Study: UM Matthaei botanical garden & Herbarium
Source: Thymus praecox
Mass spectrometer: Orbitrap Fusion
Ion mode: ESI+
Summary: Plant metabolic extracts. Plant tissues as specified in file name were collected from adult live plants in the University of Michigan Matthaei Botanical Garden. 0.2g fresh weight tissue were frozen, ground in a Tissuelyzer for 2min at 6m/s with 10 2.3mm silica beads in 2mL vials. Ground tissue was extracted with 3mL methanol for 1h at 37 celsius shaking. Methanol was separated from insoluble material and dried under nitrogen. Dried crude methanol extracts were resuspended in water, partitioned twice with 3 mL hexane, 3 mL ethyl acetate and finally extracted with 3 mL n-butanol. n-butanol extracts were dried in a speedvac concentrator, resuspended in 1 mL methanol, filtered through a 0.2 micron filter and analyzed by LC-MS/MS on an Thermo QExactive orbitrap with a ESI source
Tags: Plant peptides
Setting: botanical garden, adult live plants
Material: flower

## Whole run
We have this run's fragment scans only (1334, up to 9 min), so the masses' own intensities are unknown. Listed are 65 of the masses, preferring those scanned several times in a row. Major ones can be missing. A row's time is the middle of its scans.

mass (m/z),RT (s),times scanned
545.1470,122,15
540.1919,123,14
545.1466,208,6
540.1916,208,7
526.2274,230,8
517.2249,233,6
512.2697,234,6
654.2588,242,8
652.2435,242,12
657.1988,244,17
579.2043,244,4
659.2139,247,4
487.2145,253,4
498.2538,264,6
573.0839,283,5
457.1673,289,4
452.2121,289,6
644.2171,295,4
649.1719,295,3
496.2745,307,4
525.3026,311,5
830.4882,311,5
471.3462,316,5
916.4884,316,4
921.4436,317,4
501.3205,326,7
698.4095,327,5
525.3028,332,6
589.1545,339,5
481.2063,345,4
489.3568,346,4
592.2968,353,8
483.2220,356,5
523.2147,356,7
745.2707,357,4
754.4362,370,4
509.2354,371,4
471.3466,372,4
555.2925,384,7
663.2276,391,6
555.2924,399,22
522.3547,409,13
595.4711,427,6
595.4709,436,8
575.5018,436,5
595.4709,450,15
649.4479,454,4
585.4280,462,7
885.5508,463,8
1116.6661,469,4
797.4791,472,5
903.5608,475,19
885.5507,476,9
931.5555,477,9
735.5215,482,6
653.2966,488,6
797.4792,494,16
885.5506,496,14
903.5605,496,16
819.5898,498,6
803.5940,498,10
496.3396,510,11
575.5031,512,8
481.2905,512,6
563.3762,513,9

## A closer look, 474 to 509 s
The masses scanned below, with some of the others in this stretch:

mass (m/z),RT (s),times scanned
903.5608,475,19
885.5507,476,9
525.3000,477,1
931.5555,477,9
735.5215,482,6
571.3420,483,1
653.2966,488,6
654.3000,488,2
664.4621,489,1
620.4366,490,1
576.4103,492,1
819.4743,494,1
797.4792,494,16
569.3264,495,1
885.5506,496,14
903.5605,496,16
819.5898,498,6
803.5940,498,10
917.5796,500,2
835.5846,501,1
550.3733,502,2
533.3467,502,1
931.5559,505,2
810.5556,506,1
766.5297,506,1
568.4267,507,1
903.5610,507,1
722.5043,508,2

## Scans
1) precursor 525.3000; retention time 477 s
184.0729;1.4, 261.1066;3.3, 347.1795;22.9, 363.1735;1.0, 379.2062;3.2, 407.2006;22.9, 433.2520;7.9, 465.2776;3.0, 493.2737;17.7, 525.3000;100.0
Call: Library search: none. Formula candidates: C27H45N2O6S+, score 0.29. Mass differences fit CH4O to 493.2737, C2H4O2 to 465.2776.

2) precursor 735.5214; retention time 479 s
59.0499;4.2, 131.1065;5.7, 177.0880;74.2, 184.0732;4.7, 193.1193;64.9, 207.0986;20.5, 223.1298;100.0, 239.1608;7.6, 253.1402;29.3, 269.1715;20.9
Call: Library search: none. Formula candidates: C37H76NaO12+, score 0.18. Low-mass fragments fit 131.1065 C7H15O2+.

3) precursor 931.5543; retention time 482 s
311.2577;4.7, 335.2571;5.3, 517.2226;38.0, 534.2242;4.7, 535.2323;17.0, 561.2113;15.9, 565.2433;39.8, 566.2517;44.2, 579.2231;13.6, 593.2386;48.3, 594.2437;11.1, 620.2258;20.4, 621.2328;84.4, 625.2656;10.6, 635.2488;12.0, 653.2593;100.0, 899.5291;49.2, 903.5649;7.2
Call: Ion formula probably C56H75N4O8+. Estimated probability 0.54.
Fragment ions:
m/z 903.5649 C55H75N4O7+
m/z 899.5291 C55H71N4O7+
m/z 653.2593 C36H37N4O8+
m/z 635.2488 C36H35N4O7+
m/z 625.2656 C35H37N4O7+
m/z 621.2328 C35H33N4O7+
m/z 620.2258 C37H34NO8+
m/z 593.2386 C34H33N4O6+
m/z 579.2231 C33H31N4O6+
m/z 565.2433 C33H33N4O5+
m/z 561.2113 C33H29N4O5+
m/z 335.2571 C21H35O3+
m/z 311.2577 C19H35O3+
Possible structures for C56H74N4O8 [M+H]+ (probability):
C=CC1=C(C)C2=NC1=CC1=NC(=C(CC)C1=CO)C=C1N=C3C(=C1C)C(=O)OC(OC)(C(=O)OC)C3=C1NC(=C2)C(C)C1CCC(=O)OCC=C(C)CCCC(C)CCCC(C)CCCC(C)C 16%
C=CC1=C(C)C2=NC1=CC1=NC(=C(CC)C1=CO)C=C1N=C(C(C(=O)OC)=C1C)C(C(=O)C(=O)OC)=C1NC(=C2)C(C)C1CCC(=O)OCC=C(C)CCCC(C)CCCC(C)CCCC(C)C 13%
none of these 71%

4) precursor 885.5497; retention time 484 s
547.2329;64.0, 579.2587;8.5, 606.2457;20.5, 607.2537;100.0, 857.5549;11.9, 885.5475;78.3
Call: [M+H]+ of C55H72N4O6; a weak lead is Pheophytin-b, C=Cc1c(C)c2cc3nc(c4c5[nH]c(cc6nc(cc1[nH]2)C(C=O)=C6CC)c(C)c5C(=O)C4C(=O)OC)C(CCC(=O)OCC=C(C)CCCC(C)CCCC(C)CCCC(C)C)C3C or something close to it. Estimated probability 0.66.
Fragment ions:
m/z 885.5475 precursor
m/z 857.5549 C54H73N4O5+
m/z 607.2537 C35H35N4O6+
m/z 606.2457 C35H34N4O6+•
m/z 579.2587 C34H35N4O5+
m/z 547.2329 C33H31N4O4+

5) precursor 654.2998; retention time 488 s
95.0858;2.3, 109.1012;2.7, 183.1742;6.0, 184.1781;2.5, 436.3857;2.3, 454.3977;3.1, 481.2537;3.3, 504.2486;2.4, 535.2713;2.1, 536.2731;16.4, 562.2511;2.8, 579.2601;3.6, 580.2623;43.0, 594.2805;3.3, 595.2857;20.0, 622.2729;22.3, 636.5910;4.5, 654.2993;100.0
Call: Ion formula C37H41N4O7+; adduct and structure open. The selected precursor is its M+1 isotope peak.

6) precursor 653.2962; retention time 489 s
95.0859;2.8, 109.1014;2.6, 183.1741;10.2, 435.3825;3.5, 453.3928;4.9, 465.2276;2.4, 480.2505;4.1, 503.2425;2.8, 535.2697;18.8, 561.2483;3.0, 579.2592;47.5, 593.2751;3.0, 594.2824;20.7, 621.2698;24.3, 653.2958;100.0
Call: Ion C37H41N4O7+, likely [M+H]+ of C37H40N4O7; structure open. Estimated probability 0.92.
Fragment ions:
m/z 653.2958 precursor
m/z 621.2698 C36H37N4O6+
m/z 593.2751 C35H37N4O5+
m/z 579.2592 C34H35N4O5+
m/z 561.2483 C34H33N4O4+
m/z 183.1741 C12H23O+
m/z 109.1014 C8H13+
m/z 95.0859 C7H11+
Possible structures for C37H40N4O7 [M+H]+ (probability):
C=Cc1c(C)c2cc3nc(c4c5nc(cc6[nH]c(cc1[nH]2)c(C)c6CC)C(C)=C5C(=O)OC4(OC)C(=O)OC)C(CCC(=O)OC)C3C 30%
C=Cc1c2[nH]c(c1C)C=C1N=C(C(=C(O)C(=O)OC)C3=NC(=CC4=NC(=C2)C(C)=C4CC)C(C)=C3C(=O)OC)C(CCC(=O)OC)C1C 24%
CCC1=C(C=O)c2cc3[nH]c(cc4nc(c5c6[nH]c(cc1n2)c(C)c6C(=O)C5(OC)C(=O)OC)C(CCC(=O)OC)C4C)c(C)c3CC (in silico) 3%
none of these 43%

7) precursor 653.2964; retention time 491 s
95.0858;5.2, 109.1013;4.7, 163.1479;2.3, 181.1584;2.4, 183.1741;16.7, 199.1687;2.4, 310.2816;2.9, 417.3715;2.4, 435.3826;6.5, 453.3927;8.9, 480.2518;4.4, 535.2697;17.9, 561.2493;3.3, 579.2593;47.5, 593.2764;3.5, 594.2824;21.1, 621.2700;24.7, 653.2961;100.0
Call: Ion C37H41N4O7+, likely [M+H]+ of C37H40N4O7; structure open. Estimated probability 0.98. Likely class: Tetrapyrroles and derivatives.
Fragment ions:
m/z 653.2961 precursor
m/z 621.2700 C36H37N4O6+
m/z 593.2764 C35H37N4O5+
m/z 579.2593 C34H35N4O5+
m/z 561.2493 C34H33N4O4+
m/z 480.2518 C32H34NO3+
m/z 199.1687 C12H23O2+
m/z 183.1741 C12H23O+
m/z 181.1584 C12H21O+
m/z 163.1479 C12H19+
m/z 109.1013 C8H13+
m/z 95.0858 C7H11+

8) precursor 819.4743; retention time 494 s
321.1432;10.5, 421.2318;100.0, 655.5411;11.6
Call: Ion formula probably C36H78NaO14P2+. Estimated probability 0.82.
Fragment ions:
m/z 421.2318 C18H39NaO7P+
m/z 321.1432 C12H27NaO6P+

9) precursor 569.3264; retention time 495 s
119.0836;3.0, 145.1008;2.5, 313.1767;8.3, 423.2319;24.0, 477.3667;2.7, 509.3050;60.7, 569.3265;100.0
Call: Ion formula probably C35H46NaO5+. This scan alone may not settle the call. Estimated probability 0.67.
Fragment ions:
m/z 569.3265 precursor
m/z 509.3050 C35H41O3+
m/z 313.1767 C18H26NaO3+
m/z 145.1008 C11H13+

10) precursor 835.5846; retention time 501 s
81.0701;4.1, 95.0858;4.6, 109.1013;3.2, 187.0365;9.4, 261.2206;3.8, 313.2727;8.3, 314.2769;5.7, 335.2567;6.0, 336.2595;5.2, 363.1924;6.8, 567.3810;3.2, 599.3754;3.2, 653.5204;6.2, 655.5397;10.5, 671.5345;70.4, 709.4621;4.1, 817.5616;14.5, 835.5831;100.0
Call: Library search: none. Formula: undetermined. Low-mass fragments fit 95.0858 C7H11+, 81.0701 C6H9+.

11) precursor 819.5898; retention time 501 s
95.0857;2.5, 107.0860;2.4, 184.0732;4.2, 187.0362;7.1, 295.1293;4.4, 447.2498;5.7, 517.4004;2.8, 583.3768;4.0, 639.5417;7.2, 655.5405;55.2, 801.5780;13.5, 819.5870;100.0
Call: Ion formula probably C53H80NaO5+. Estimated probability 0.56.
Fragment ions:
m/z 819.5870 precursor
m/z 801.5780 C53H78NaO4+
m/z 655.5405 C44H72NaO2+
m/z 517.4004 C34H54NaO2+
m/z 447.2498 C27H36NaO4+
m/z 295.1293 C17H20NaO3+
m/z 187.0362 C9H8NaO3+
m/z 107.0860 C8H11+
m/z 95.0857 C7H11+

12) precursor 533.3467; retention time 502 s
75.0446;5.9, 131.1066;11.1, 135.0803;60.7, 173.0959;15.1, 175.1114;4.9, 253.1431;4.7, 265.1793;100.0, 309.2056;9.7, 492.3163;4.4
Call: Likely CCCCOCCOCC(O)COc1ccc(C(C)(C)c2ccc(OCC(O)COCCCC)cc2)cc1 (C31H48O7, [M+H]+). Estimated probability 0.74. Likely class: Benzene and substituted derivatives.
Fragment ions:
m/z 309.2056 C18H29O4+ from *C(C)(C)c1ccc(OCC(O)COCCOCCCC)cc1
m/z 265.1793 C16H25O3+ from *C(C)(C)c1ccc(OCC(O)COCCCC)cc1
m/z 253.1431 C14H21O4+
m/z 175.1114 C12H15O+
m/z 173.0959 C12H13O+
m/z 135.0803 C9H11O+
m/z 131.1066 C7H15O2+
m/z 75.0446 C3H7O2+
Possible structures for C31H48O7 [M+H]+ (probability):
CCCCOCCOCC(O)COc1ccc(C(C)(C)c2ccc(OCC(O)COCCCC)cc2)cc1 74%
none of these 26%

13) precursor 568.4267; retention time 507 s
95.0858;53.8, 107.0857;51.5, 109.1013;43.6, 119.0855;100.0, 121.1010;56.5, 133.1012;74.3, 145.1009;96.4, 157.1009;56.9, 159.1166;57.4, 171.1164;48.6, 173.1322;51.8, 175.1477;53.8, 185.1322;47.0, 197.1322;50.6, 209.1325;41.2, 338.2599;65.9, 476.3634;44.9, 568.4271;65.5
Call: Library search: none. Formula candidates: C38H54N3O+, score 0.15. Low-mass fragments fit 173.1322 C13H17+, 171.1164 C13H15+, 159.1166 C12H15+, 157.1009 C12H13+, 145.1009 C11H13+, 133.1012 C10H13+, 121.1010 C9H13+, 119.0855 C9H11+, 109.1013 C8H13+, 107.0857 C8H11+, 95.0858 C7H11+.

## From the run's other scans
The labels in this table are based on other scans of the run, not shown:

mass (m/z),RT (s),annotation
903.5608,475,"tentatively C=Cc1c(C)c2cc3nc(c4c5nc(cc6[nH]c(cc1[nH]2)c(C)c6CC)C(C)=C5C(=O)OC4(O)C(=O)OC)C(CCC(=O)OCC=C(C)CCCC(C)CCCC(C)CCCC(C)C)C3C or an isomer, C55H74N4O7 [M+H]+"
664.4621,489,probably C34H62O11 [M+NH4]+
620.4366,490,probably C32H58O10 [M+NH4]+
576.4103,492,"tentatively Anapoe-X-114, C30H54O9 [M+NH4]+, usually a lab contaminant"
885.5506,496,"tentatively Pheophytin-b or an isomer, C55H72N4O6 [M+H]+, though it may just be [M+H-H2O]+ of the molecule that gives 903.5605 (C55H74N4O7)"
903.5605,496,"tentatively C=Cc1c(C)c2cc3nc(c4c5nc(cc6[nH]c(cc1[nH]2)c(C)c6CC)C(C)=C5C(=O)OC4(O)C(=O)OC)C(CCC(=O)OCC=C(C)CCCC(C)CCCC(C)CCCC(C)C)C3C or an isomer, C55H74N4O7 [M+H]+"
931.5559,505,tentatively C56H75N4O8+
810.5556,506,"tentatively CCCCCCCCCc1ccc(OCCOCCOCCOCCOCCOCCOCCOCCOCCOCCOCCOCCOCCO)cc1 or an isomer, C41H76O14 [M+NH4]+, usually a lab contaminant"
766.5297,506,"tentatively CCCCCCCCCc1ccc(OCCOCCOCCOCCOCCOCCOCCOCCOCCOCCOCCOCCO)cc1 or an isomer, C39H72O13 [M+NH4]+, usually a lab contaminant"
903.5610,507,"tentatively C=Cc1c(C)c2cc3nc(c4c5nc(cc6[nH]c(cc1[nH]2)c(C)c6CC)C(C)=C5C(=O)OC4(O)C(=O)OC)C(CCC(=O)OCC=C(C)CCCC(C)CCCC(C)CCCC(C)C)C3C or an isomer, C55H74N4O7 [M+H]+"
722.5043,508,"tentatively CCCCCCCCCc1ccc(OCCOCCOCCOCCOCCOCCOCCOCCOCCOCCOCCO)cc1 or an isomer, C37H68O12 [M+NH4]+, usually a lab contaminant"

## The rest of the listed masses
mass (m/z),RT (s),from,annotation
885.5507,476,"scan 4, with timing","tentatively Pheophytin-b or an isomer, C55H72N4O6 [M+H]+, though it may just be [M+H-H2O]+ of the molecule that gives 903.5608 (C55H74N4O7)"
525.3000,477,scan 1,unassigned
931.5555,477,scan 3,tentatively C56H75N4O8+
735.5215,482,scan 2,unassigned
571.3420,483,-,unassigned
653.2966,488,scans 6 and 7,probably C37H40N4O7 [M+H]+
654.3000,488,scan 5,perhaps an isotope peak of C37H41N4O7+
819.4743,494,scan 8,tentatively C36H78NaO14P2+
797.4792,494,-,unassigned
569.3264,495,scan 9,tentatively C35H46NaO5+
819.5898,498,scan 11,tentatively C53H80NaO5+
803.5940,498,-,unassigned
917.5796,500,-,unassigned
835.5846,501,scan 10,unassigned
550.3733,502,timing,"probably [M+NH4]+ of the molecule that gives 533.3467 (C31H48O7), usually a lab contaminant"
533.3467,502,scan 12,"likely CCCCOCCOCC(O)COc1ccc(C(C)(C)c2ccc(OCC(O)COCCCC)cc2)cc1, C31H48O7 [M+H]+, usually a lab contaminant"
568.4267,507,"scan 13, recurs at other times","unassigned (perhaps background, or a peak's tail)"

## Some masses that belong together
- At 502 s, 2 masses probably come from one molecule, likely CCCCOCCOCC(O)COc1ccc(C(C)(C)c2ccc(OCC(O)COCCCC)cc2)cc1 (C31H48O7), usually a lab contaminant: 533.3467 [M+H]+ and 550.3733 [M+NH4]+.